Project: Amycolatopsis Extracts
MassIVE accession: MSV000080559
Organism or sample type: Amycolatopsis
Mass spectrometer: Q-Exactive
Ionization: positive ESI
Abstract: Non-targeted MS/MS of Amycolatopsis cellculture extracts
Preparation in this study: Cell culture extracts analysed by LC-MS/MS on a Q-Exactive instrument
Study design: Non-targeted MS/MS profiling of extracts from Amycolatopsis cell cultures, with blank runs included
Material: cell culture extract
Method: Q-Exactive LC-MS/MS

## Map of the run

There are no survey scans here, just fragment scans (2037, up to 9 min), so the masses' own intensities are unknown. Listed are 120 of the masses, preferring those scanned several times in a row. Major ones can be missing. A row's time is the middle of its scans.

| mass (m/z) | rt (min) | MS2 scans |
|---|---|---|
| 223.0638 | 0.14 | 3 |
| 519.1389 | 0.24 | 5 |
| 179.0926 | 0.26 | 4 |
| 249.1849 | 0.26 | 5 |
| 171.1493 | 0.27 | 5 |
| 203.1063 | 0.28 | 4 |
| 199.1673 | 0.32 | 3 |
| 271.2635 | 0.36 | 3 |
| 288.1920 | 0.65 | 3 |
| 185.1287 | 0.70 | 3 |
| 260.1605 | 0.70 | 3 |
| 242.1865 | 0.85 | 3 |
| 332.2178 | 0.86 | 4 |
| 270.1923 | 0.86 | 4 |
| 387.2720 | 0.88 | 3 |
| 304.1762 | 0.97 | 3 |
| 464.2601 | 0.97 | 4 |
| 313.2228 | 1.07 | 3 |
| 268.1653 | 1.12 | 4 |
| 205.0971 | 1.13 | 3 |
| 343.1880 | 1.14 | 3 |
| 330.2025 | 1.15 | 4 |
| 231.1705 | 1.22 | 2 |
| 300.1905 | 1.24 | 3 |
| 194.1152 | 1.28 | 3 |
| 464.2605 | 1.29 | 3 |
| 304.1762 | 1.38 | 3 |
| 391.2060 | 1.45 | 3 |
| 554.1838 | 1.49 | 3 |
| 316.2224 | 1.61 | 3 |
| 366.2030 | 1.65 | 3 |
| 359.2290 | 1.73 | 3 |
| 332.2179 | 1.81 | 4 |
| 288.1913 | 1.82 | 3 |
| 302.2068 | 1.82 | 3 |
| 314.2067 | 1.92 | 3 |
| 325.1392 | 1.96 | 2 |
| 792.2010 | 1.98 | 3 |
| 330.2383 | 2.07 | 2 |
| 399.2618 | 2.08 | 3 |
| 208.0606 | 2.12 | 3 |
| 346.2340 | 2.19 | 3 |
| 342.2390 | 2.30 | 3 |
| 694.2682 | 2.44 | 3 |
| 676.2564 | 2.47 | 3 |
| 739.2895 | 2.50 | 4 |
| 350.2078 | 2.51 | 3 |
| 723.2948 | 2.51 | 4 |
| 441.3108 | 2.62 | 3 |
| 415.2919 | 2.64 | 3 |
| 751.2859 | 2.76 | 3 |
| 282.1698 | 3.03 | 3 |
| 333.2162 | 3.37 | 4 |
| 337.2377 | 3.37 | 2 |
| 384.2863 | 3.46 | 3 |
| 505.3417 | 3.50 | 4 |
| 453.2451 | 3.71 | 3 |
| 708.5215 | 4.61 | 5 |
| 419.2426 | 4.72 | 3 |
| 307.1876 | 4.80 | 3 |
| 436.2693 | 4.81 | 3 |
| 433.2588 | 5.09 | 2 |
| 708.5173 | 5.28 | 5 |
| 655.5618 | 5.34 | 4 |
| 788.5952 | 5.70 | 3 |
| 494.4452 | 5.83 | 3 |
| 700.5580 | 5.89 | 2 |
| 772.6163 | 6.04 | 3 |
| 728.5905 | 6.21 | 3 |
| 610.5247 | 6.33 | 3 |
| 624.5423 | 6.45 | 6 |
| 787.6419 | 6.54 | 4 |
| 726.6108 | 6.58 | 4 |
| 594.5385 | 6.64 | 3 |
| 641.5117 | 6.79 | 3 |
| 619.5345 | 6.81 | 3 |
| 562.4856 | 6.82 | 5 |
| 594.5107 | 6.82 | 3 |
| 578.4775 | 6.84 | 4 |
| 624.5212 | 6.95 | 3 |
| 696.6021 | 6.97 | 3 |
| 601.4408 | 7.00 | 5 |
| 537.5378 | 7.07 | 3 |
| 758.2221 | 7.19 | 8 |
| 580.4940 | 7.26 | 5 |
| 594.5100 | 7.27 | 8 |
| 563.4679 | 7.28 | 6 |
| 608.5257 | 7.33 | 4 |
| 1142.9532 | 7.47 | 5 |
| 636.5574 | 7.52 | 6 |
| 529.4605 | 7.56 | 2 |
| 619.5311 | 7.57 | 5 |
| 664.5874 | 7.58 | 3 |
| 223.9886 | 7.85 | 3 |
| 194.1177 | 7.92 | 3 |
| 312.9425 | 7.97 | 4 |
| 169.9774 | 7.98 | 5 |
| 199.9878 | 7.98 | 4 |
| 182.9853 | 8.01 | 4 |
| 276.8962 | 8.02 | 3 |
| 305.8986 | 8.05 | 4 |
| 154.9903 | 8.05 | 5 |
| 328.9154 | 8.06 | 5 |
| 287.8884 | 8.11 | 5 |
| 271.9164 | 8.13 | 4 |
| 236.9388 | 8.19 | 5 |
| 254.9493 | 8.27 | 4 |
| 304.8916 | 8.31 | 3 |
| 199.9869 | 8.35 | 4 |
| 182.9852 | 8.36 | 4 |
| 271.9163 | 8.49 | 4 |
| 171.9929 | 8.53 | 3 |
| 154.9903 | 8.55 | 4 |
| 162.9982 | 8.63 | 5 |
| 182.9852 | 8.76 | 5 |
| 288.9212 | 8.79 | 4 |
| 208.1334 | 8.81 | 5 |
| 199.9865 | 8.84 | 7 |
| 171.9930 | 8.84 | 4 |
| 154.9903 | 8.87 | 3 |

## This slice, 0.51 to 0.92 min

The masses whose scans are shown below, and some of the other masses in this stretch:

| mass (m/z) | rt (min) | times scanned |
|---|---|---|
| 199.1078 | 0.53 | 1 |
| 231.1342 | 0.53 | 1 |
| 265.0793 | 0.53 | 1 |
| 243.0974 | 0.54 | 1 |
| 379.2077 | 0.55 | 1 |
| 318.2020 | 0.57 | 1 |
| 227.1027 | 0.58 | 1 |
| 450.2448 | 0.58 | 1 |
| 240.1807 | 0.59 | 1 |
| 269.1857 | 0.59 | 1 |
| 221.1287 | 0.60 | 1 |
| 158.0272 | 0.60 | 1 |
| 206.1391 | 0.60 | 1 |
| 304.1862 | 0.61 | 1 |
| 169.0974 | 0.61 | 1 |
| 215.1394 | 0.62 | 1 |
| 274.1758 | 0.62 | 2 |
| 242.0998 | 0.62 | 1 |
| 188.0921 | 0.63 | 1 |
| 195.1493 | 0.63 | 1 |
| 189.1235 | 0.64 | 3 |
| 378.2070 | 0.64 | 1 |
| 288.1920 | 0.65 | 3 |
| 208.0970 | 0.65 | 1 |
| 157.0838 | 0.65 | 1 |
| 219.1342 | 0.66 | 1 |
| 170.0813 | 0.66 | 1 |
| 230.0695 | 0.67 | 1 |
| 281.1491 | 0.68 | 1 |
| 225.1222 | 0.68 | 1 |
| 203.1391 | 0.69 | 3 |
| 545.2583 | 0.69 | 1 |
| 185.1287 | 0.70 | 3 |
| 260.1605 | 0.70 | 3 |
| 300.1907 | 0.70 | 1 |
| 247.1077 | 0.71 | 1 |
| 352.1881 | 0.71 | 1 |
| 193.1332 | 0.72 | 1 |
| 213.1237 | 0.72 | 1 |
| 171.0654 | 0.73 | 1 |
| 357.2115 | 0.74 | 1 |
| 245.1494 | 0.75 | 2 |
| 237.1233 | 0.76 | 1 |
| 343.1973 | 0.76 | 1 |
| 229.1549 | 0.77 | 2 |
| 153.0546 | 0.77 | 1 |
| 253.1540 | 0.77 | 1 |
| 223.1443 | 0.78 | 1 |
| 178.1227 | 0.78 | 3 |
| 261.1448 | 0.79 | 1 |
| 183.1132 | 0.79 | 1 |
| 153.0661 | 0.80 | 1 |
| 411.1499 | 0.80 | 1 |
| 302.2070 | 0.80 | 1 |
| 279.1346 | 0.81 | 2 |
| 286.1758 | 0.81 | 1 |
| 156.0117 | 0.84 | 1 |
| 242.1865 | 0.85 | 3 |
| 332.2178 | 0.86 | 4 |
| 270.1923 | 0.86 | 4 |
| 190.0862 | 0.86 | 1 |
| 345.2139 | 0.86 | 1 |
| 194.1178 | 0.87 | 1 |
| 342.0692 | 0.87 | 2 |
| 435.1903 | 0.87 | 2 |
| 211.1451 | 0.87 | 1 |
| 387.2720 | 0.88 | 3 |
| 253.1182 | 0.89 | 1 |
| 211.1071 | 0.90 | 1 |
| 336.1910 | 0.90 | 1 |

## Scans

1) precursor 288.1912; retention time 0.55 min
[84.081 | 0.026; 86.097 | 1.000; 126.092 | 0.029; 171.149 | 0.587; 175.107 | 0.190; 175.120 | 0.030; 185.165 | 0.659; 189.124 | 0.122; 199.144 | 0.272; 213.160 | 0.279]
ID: Ion C13H26N3O4+, likely [M+H]+ of C13H25N3O4; structure open. Estimated probability 0.99.
Peaks: 86.097 = C5H12N+; 171.149 = C9H19N2O+; 175.107 = C7H15N2O3+; 185.165 = C10H21N2O+; 189.124 = C8H17N2O3+ (C5H9NO lost); 199.144 = C10H19N2O2+ (C3H7NO2 lost); 213.160 = C11H21N2O2+ (C2H5NO2 lost)

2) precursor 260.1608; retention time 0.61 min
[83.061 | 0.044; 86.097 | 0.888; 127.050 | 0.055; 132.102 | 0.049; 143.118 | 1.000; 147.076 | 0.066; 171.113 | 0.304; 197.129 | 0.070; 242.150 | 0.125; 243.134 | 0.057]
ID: Ion C11H22N3O4+, likely [M+H]+ of C11H21N3O4; structure open. Estimated probability 0.97.
Structure candidates for C11H21N3O4 [M+H]+, most likely first: Gly-Ile-Ala, CCC(C)C(NC(=O)CN)C(=O)NC(C)C(=O)O 22%; Gly-Leu-Ala, CC(C)CC(NC(=O)CN)C(=O)NC(C)C(=O)O 6%; Gly-Ala-Ile, CCC(C)C(NC(=O)C(C)NC(=O)CN)C(=O)O 5%; other 67%
Peaks: 83.061 = C4H7N2+; 86.097 = C5H12N+; 127.050 = C5H7N2O2+; 132.102 = C6H14NO2+; 143.118 = C7H15N2O+; 147.076 = C5H11N2O3+; 171.113 = C8H15N2O2+ (C3H7NO2 lost); 197.129 = C10H17N2O2+ (CH5NO2 lost); 242.150 = C11H20N3O3+ (H2O lost); 243.134 = C11H19N2O4+ (NH3 lost)

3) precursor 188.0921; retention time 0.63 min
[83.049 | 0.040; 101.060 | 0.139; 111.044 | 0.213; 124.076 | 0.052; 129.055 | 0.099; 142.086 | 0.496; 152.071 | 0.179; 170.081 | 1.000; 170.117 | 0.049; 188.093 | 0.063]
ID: The ion is C8H14NO4+. Estimated probability 1.00.
Peaks: 101.060 = C5H9O2+ (C3H5NO2 lost); 111.044 = C6H7O2+ (C2H7NO2 lost); 124.076 = C7H10NO+ (CH2O2 + H2O lost); 129.055 = C6H9O3+ (C2H5NO lost); 142.086 = C7H12NO2+ (CH2O2 lost); 152.071 = C8H10NO2+ (2 H2O lost); 170.081 = C8H12NO3+ (H2O lost); 188.093 = precursor

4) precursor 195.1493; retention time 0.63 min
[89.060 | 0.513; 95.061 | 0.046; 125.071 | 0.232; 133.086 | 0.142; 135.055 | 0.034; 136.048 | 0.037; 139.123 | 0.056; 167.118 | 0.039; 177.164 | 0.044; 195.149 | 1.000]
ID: Best ion formula, uncertain: C11H19N2O+.

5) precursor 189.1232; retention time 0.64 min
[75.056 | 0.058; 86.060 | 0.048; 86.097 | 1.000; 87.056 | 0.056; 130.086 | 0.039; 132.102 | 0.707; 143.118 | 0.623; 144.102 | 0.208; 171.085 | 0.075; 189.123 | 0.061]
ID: The ion is C8H17N2O3+. Estimated probability 1.00.
Peaks: 75.056 = C2H7N2O+; 86.060 = C4H8NO+; 86.097 = C5H12N+; 87.056 = C3H7N2O+; 132.102 = C6H14NO2+ (C2H3NO lost); 143.118 = C7H15N2O+ (CH2O2 lost); 144.102 = C7H14NO2+ (CH3NO lost); 189.123 = precursor

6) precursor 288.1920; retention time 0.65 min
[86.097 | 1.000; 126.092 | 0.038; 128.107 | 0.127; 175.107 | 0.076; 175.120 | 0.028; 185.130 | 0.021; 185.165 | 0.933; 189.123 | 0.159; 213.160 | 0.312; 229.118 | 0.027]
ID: Ion C13H26N3O4+, likely [M+H]+ of C13H25N3O4; structure open. Estimated probability 0.99.
Peaks: 86.097 = C5H12N+; 128.107 = C7H14NO+; 175.107 = C7H15N2O3+; 185.165 = C10H21N2O+; 189.123 = C8H17N2O3+ (C5H9NO lost); 213.160 = C11H21N2O2+ (C2H5NO2 lost)

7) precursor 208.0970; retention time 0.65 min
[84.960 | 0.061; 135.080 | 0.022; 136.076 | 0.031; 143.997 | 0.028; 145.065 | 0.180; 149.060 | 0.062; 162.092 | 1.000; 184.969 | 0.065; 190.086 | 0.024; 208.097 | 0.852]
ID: Ion C11H14NO3+, likely [M+H]+ of C11H13NO3; structure open. Estimated probability 0.95.
Peaks: 145.065 = C10H9O+ (CH5NO2 lost); 149.060 = C9H9O2+ (C2H5NO lost); 162.092 = C10H12NO+ (CH2O2 lost); 208.097 = precursor

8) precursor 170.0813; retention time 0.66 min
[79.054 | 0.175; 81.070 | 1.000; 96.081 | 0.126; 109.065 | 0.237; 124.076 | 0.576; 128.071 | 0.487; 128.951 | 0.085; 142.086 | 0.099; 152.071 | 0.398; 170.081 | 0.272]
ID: The ion is C8H12NO3+. Estimated probability 0.98.
Peaks: 79.054 = C6H7+ (C2H5NO3 lost); 81.070 = C6H9+ (C2H3NO3 lost); 96.081 = C6H10N+ (C2H2O3 lost); 109.065 = C7H9O+ (CH3NO2 lost); 124.076 = C7H10NO+ (CH2O2 lost); 128.071 = C6H10NO2+ (C2H2O lost); 142.086 = C7H12NO2+ (CO lost); 152.071 = C8H10NO2+ (H2O lost); 170.081 = precursor

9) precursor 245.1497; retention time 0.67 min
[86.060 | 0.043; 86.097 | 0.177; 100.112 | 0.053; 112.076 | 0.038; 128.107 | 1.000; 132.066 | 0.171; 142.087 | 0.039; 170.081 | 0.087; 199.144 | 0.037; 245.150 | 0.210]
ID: Ion C11H21N2O4+, likely [M+H]+ of C11H20N2O4; structure open. Estimated probability 0.96.
Peaks: 86.060 = C4H8NO+; 86.097 = C5H12N+; 100.112 = C6H14N+; 128.107 = C7H14NO+; 132.066 = C5H10NO3+; 170.081 = C8H12NO3+ (C3H9NO lost); 245.150 = precursor

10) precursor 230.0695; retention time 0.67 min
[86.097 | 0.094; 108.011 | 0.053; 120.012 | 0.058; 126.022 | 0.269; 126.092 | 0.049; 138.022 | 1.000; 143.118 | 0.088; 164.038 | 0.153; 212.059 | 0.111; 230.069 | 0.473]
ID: TES, C6H15NO6S, [M+H]+, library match (level 2). SMILES O=S(=O)(O)CCNC(CO)(CO)CO.
Peaks: 108.011 = C2H6NO2S+; 120.012 = C3H6NO2S+; 126.022 = C2H8NO3S+; 138.022 = C3H8NO3S+ (C3H8O3 lost); 164.038 = C5H10NO3S+; 212.059 = C6H14NO5S+ (H2O lost); 230.069 = precursor

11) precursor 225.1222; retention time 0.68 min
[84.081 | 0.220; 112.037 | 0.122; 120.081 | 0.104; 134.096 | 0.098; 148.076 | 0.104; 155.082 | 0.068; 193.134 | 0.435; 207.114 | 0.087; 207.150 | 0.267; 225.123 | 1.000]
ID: Best ion formula, uncertain: C11H17N2O3+. A better scan would help confirm this.

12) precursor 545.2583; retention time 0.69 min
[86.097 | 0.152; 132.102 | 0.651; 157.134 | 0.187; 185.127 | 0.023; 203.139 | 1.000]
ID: By mass alone: 157.134 C8H17N2O+, 132.102 C6H14NO2+, 86.097 C5H12N+. Commonly read as 86.097 (leucine or isoleucine immonium), though other structures fit. No formula scored well. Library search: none.

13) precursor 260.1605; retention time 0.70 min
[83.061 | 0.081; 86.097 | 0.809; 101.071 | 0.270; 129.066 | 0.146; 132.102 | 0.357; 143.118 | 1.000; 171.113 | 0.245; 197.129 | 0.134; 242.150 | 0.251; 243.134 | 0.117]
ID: Ion C11H22N3O4+, likely [M+H]+ of C11H21N3O4; structure open. Estimated probability 0.99.
Structure candidates for C11H21N3O4 [M+H]+, most likely first: Gln-Ile, CCC(C)C(NC(=O)C(N)CCC(N)=O)C(=O)O 13%; Gln-Leu, CC(C)CC(NC(=O)C(N)CCC(N)=O)C(=O)O 4%; other 83%
Peaks: 83.061 = C4H7N2+; 86.097 = C5H12N+; 101.071 = C4H9N2O+; 129.066 = C5H9N2O2+; 132.102 = C6H14NO2+; 143.118 = C7H15N2O+; 171.113 = C8H15N2O2+ (C3H7NO2 lost); 197.129 = C10H17N2O2+ (CH5NO2 lost); 242.150 = C11H20N3O3+ (H2O lost); 243.134 = C11H19N2O4+ (NH3 lost)

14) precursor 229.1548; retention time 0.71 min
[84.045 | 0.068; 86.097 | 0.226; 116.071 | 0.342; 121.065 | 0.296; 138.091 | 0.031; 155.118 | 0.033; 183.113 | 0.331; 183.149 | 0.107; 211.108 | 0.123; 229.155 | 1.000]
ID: Ion C11H21N2O3+, likely [M+H]+ of C11H20N2O3; structure open. Estimated probability 0.94.
Peaks: 84.045 = C4H6NO+; 86.097 = C5H12N+; 116.071 = C5H10NO2+; 121.065 = C8H9O+; 138.091 = C8H12NO+ (C3H9NO2 lost); 155.118 = C8H15N2O+ (C3H6O2 lost); 183.113 = C9H15N2O2+ (C2H6O lost); 183.149 = C10H19N2O+ (CH2O2 lost); 229.155 = precursor

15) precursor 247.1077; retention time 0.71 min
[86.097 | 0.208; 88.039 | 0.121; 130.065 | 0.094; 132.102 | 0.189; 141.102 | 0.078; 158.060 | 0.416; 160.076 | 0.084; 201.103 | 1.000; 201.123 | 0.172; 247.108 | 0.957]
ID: Ion C13H15N2O3+, likely [M+H]+ of C13H14N2O3; structure open. Estimated probability 0.92.
Structure candidates for C13H14N2O3 [M+H]+, most likely first: CC1NC(C(=O)O)CC12C(=O)Nc1ccccc12 (in silico) 13%; other 87%
Peaks: 88.039 = C3H6NO2+; 130.065 = C9H8N+; 158.060 = C10H8NO+ (C3H7NO2 lost); 160.076 = C10H10NO+ (C3H5NO2 lost); 201.103 = C12H13N2O+ (CH2O2 lost); 247.108 = precursor

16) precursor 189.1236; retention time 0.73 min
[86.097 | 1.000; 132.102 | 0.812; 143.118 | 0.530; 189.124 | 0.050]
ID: Ion C8H17N2O3+, likely [M+H]+ of C8H16N2O3; structure open. Estimated probability 0.98. Likely class: Carboxylic acids and derivatives.
Structure candidates for C8H16N2O3 [M+H]+, most likely first: Gly-Ile, CCC(C)C(NC(=O)CN)C(=O)O 16%; Gly-Leu, CC(C)CC(NC(=O)CN)C(=O)O 12%; other 72%
Peaks: 86.097 = C5H12N+; 132.102 = C6H14NO2+ (C2H3NO lost); 143.118 = C7H15N2O+ (CH2O2 lost); 189.124 = precursor

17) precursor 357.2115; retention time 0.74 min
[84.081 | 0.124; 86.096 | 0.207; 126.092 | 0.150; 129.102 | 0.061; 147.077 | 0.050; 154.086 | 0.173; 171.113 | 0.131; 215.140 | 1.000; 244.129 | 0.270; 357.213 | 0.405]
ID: By mass alone: 154.086 C8H12NO2+, 147.077 C5H11N2O3+, 129.102 C6H13N2O+, 126.092 C7H12NO+, 86.096 C5H12N+, 84.081 C5H10N+. Commonly read as 86.096 (leucine or isoleucine immonium), though other structures fit. No formula scored well. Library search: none.

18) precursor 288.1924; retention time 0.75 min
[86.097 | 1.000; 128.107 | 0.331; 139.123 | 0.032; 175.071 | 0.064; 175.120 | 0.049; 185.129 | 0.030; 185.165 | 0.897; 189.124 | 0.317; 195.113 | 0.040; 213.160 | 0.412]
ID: Ion C13H26N3O4+, likely [M+H]+ of C13H25N3O4; structure open. Estimated probability 0.97. Likely class: Polypeptides.
Peaks: 86.097 = C5H12N+; 128.107 = C7H14NO+; 175.071 = C6H11N2O4+; 185.165 = C10H21N2O+; 189.124 = C8H17N2O3+ (C5H9NO lost); 213.160 = C11H21N2O2+ (C2H5NO2 lost)

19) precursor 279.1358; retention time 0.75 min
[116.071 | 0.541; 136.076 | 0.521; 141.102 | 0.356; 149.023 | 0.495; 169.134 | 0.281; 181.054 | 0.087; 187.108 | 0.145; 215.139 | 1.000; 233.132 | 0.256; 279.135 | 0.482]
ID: Ion C14H19N2O4+, likely [M+H]+ of C14H18N2O4; structure open. Estimated probability 0.71.
Peaks: 116.071 = C5H10NO2+; 136.076 = C8H10NO+; 141.102 = C7H13N2O+; 149.023 = C8H5O3+; 187.108 = C8H15N2O3+ (C6H4O lost); 279.135 = precursor

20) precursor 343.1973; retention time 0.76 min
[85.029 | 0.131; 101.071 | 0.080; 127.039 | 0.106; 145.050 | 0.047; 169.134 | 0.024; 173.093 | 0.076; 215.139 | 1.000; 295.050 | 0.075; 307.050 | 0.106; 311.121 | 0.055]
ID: Best ion formula, uncertain: C15H27N4O5+. Estimated probability 0.79.
Structure candidates for C15H26N4O5 [M+H]+, most likely first: Gln-Pro-Val, CC(C)C(NC(=O)C1CCCN1C(=O)C(N)CCC(N)=O)C(=O)O 19%; CC(N)C(=O)NCC(=O)N1CCCC1C(=O)NC(C(=O)O)C(C)C (in silico) 3%; CNC(CC(N)=O)C(=O)N1CCCC1C(=O)NC(C(=O)O)C(C)C (in silico) 3%; other 75%
Peaks: 85.029 = C4H5O2+; 101.071 = C4H9N2O+; 127.039 = C6H7O3+; 145.050 = C6H9O4+; 173.093 = C7H13N2O3+; 215.139 = C10H19N2O3+

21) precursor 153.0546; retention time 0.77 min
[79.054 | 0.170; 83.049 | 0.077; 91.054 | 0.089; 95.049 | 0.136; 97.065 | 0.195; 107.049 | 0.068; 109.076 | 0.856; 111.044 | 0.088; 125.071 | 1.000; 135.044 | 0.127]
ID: Ion C8H9O3+, likely [M+H]+ of C8H8O3; structure open. Much of the strong signal is not assigned to this ion.

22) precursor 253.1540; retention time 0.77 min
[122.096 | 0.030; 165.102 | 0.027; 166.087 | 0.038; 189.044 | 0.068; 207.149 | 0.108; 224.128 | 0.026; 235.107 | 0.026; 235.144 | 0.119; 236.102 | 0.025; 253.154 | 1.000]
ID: Best ion formula, uncertain: C13H21N2O3+. A better scan would help confirm this. Estimated probability 0.88.
Structure candidates for C13H20N2O3 [M+H]+, most likely first: NCCCCNC(Cc1ccc(O)cc1)C(=O)O 26%; other 74%
Peaks: 122.096 = C8H12N+; 165.102 = C9H13N2O+ (C4H8O2 lost); 166.087 = C9H12NO2+ (C4H9NO lost); 207.149 = C12H19N2O+ (CH2O2 lost); 224.128 = C12H18NO3+ (CH3N lost); 235.144 = C13H19N2O2+ (H2O lost); 253.154 = precursor

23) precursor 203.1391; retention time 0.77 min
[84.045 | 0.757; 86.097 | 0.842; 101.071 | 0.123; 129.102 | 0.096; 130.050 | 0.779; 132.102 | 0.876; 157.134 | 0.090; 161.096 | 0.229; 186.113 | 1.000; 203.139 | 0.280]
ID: The ion is C9H19N2O3+. Possibly formed in the source. Estimated probability 1.00.
Peaks: 84.045 = C4H6NO+; 86.097 = C5H12N+; 101.071 = C4H9N2O+; 129.102 = C6H13N2O+ (C3H6O2 lost); 130.050 = C5H8NO3+ (C4H11N lost); 132.102 = C6H14NO2+ (C3H5NO lost); 157.134 = C8H17N2O+ (CH2O2 lost); 186.113 = C9H16NO3+ (NH3 lost); 203.139 = precursor

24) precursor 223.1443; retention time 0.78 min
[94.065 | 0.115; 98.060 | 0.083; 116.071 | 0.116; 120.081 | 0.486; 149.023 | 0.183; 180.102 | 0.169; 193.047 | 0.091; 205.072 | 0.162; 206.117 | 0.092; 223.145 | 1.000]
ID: Best ion formula, uncertain: C12H19N2O2+. Estimated probability 0.68.
Peaks: 94.065 = C6H8N+; 98.060 = C5H8NO+; 116.071 = C5H10NO2+; 120.081 = C8H10N+; 180.102 = C10H14NO2+ (C2H5N lost); 206.117 = C12H16NO2+ (NH3 lost); 223.145 = precursor

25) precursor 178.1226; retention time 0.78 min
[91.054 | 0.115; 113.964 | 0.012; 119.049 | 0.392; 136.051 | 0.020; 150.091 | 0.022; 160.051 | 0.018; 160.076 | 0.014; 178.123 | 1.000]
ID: The ion is C11H16NO+. Estimated probability 1.00.
Structure candidates for C11H16NO [M]+, most likely first: trimethyl(phenacyl)azanium, C[N+](C)(C)CC(=O)c1ccccc1 30%; other 70%
Peaks: 91.054 = C7H7+ (C4H9NO lost); 119.049 = C8H7O+ (C3H9N lost); 150.091 = C9H12NO+ (C2H4 lost); 178.123 = precursor

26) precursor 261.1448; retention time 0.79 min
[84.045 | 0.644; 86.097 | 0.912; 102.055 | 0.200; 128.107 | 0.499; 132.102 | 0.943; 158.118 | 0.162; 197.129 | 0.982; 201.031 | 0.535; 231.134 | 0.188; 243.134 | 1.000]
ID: [M+H]+ of C11H20N2O5; a weak lead is Glu-Leu, CC(C)CC(NC(=O)C(N)CCC(=O)O)C(=O)O or something close to it. Estimated probability 0.53. Likely class: Carboxylic acids and derivatives.
Peaks: 84.045 = C4H6NO+; 86.097 = C5H12N+; 102.055 = C4H8NO2+; 128.107 = C7H14NO+; 132.102 = C6H14NO2+; 158.118 = C8H16NO2+; 197.129 = C10H17N2O2+ (CH2O2 + H2O lost); 231.134 = C10H19N2O4+ (CH2O lost); 243.134 = C11H19N2O4+ (H2O lost)

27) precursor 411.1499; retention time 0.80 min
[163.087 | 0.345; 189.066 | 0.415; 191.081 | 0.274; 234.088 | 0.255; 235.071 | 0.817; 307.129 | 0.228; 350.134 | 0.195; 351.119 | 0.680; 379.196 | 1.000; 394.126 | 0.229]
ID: No formula scored well. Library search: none.

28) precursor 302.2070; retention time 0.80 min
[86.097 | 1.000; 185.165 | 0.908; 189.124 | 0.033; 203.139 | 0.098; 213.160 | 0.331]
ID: Ion C14H28N3O4+, likely [M+H]+ of C14H27N3O4; structure open. Estimated probability 0.92.
Structure candidates for C14H27N3O4 [M+H]+, most likely first: Leu-Val-Ala, CC(C)CC(N)C(=O)NC(C(=O)NC(C)C(=O)O)C(C)C 28%; Ile-Val-Ala, CCC(C)C(N)C(=O)NC(C(=O)NC(C)C(=O)O)C(C)C 14%; Val-Ile-Ala, CCC(C)C(NC(=O)C(N)C(C)C)C(=O)NC(C)C(=O)O 6%; other 52%
Peaks: 86.097 = C5H12N+; 185.165 = C10H21N2O+; 203.139 = C9H19N2O3+ (C5H9NO lost); 213.160 = C11H21N2O2+ (C3H7NO2 lost)

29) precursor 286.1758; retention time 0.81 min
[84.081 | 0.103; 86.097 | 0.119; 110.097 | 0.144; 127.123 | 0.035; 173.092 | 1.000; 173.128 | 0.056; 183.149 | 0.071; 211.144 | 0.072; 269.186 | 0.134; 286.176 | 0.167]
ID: Ion C13H24N3O4+, likely [M+H]+ of C13H23N3O4; structure open. Estimated probability 0.95. Likely class: Carboxylic acids and derivatives.
Peaks: 84.081 = C5H10N+; 86.097 = C5H12N+; 110.097 = C7H12N+; 173.092 = C7H13N2O3+; 173.128 = C8H17N2O2+; 183.149 = C10H19N2O+; 211.144 = C11H19N2O2+ (C2H5NO2 lost); 286.176 = precursor

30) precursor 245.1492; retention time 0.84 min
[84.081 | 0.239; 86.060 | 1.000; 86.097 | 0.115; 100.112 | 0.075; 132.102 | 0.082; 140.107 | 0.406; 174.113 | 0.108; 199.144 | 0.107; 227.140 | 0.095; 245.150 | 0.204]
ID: Ion C11H21N2O4+, likely [M+H]+ of C11H20N2O4; structure open. Estimated probability 0.95.
Structure candidates for C11H20N2O4 [M+H]+, most likely first: Hydroxyprolyl-Isoleucine, CCC(C)C(NC(=O)C1CC(O)CN1)C(=O)O 8%; hydroxyprolyl-l-leucine, CC(C)CC(NC(=O)C1CC(O)CN1)C(=O)O 7%; other 85%
Peaks: 84.081 = C5H10N+; 86.060 = C4H8NO+; 86.097 = C5H12N+; 100.112 = C6H14N+; 132.102 = C6H14NO2+; 140.107 = C8H14NO+; 174.113 = C8H16NO3+ (C3H5NO lost); 199.144 = C10H19N2O2+ (CH2O2 lost); 227.140 = C11H19N2O3+ (H2O lost); 245.150 = precursor

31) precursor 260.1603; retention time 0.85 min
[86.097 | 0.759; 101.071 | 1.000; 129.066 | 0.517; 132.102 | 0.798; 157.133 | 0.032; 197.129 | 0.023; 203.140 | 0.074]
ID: Ion C11H22N3O4+, likely [M+H]+ of C11H21N3O4; structure open. Estimated probability 0.99.
Peaks: 86.097 = C5H12N+; 101.071 = C4H9N2O+; 129.066 = C5H9N2O2+; 132.102 = C6H14NO2+; 203.140 = C9H19N2O3+ (C2H3NO lost)

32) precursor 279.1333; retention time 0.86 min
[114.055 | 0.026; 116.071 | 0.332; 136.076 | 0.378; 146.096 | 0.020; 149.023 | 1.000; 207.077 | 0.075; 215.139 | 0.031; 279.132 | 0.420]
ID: Ion C14H19N2O4+, likely [M+H]+ of C14H18N2O4; structure open. Estimated probability 0.95.
Peaks: 116.071 = C5H10NO2+; 136.076 = C8H10NO+; 149.023 = C8H5O3+; 207.077 = C10H11N2O3+ (C4H8O lost); 279.132 = precursor

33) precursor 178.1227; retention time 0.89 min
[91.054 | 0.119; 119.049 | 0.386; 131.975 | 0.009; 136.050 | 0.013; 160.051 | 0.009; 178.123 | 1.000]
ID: The ion is C11H16NO+. Estimated probability 1.00.
Structure candidates for C11H16NO [M]+, most likely first: trimethyl(phenacyl)azanium, C[N+](C)(C)CC(=O)c1ccccc1 31%; other 69%
Peaks: 91.054 = C7H7+ (C4H9NO lost); 119.049 = C8H7O+ (C3H9N lost); 178.123 = precursor

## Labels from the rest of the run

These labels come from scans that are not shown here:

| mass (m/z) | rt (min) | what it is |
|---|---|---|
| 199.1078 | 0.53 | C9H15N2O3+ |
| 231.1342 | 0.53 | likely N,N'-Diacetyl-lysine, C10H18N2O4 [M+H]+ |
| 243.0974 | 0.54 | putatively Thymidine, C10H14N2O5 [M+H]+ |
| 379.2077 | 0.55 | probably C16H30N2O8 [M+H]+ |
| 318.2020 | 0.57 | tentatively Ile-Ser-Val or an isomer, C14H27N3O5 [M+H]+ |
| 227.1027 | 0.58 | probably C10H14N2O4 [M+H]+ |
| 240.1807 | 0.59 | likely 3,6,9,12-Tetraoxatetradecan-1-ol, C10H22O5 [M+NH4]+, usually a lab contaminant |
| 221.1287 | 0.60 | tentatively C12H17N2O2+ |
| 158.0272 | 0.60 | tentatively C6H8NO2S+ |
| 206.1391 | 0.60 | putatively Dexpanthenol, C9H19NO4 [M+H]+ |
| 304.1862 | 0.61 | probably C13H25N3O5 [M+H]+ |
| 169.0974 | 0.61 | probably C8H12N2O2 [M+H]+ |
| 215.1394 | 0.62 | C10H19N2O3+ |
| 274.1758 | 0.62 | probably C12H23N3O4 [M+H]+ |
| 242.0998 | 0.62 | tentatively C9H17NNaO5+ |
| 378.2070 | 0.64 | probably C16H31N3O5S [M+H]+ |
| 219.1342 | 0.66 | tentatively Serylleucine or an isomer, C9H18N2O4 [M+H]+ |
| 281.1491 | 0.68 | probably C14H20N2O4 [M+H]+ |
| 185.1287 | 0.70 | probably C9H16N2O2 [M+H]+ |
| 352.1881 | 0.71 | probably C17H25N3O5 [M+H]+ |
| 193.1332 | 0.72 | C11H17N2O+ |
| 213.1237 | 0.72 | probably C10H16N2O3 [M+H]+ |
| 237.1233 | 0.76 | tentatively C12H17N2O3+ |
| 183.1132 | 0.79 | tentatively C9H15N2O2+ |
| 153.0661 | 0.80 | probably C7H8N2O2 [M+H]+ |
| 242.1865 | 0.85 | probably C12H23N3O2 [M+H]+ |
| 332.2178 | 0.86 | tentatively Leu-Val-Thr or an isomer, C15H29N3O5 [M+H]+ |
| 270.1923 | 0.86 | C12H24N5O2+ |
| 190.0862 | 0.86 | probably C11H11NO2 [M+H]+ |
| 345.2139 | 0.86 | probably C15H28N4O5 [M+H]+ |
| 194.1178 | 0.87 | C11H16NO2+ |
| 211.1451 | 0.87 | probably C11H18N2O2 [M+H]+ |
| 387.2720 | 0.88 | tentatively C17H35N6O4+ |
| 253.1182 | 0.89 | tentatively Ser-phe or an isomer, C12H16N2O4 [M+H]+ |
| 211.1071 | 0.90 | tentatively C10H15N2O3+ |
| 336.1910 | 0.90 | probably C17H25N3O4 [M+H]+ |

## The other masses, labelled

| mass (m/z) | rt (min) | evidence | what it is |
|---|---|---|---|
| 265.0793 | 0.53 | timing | probably [M+Na]+ of the molecule that gives 243.0974 (putatively Thymidine) |
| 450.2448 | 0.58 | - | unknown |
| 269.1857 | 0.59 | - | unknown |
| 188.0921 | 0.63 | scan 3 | C8H14NO4+ |
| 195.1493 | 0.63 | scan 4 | tentatively C11H19N2O+ |
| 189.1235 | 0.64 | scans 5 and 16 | probably C8H16N2O3 [M+H]+ |
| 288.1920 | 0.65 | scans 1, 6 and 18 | probably C13H25N3O4 [M+H]+ |
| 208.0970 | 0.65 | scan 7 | probably C11H13NO3 [M+H]+ |
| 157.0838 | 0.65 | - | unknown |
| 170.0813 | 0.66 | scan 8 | C8H12NO3+ |
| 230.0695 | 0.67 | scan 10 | putatively TES, C6H15NO6S [M+H]+, usually a lab contaminant |
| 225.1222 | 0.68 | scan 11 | tentatively C11H17N2O3+ |
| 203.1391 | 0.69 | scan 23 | C9H19N2O3+ |
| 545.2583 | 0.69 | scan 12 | unknown |
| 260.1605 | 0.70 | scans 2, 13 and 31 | probably C11H21N3O4 [M+H]+ |
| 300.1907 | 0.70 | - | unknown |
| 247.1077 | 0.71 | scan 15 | probably C13H14N2O3 [M+H]+ |
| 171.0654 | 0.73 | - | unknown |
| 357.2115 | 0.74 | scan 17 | unknown |
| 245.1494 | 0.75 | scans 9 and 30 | probably C11H20N2O4 [M+H]+ |
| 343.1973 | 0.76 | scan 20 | tentatively C15H27N4O5+ |
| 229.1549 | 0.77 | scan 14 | probably C11H20N2O3 [M+H]+ |
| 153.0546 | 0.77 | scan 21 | probably C8H8O3 [M+H]+ (the spectrum may be mixed) |
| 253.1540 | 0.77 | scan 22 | tentatively C13H21N2O3+ |
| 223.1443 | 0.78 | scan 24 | tentatively C12H19N2O2+ |
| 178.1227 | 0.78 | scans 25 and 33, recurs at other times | C11H16NO+ (perhaps background, or a peak's tail) |
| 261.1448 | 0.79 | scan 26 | tentatively Glu-Leu or an isomer, C11H20N2O5 [M+H]+ |
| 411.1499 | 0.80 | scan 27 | unknown |
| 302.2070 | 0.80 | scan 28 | probably C14H27N3O4 [M+H]+ |
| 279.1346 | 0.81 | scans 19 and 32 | probably C14H18N2O4 [M+H]+ |
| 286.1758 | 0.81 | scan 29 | probably C13H23N3O4 [M+H]+ |
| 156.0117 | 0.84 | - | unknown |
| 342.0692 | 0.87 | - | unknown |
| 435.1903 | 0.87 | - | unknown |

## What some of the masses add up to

- At 0.54 min, 2 masses probably come from one molecule, putatively Thymidine (C10H14N2O5): 243.0974 [M+H]+ and 265.0793 [M+Na]+.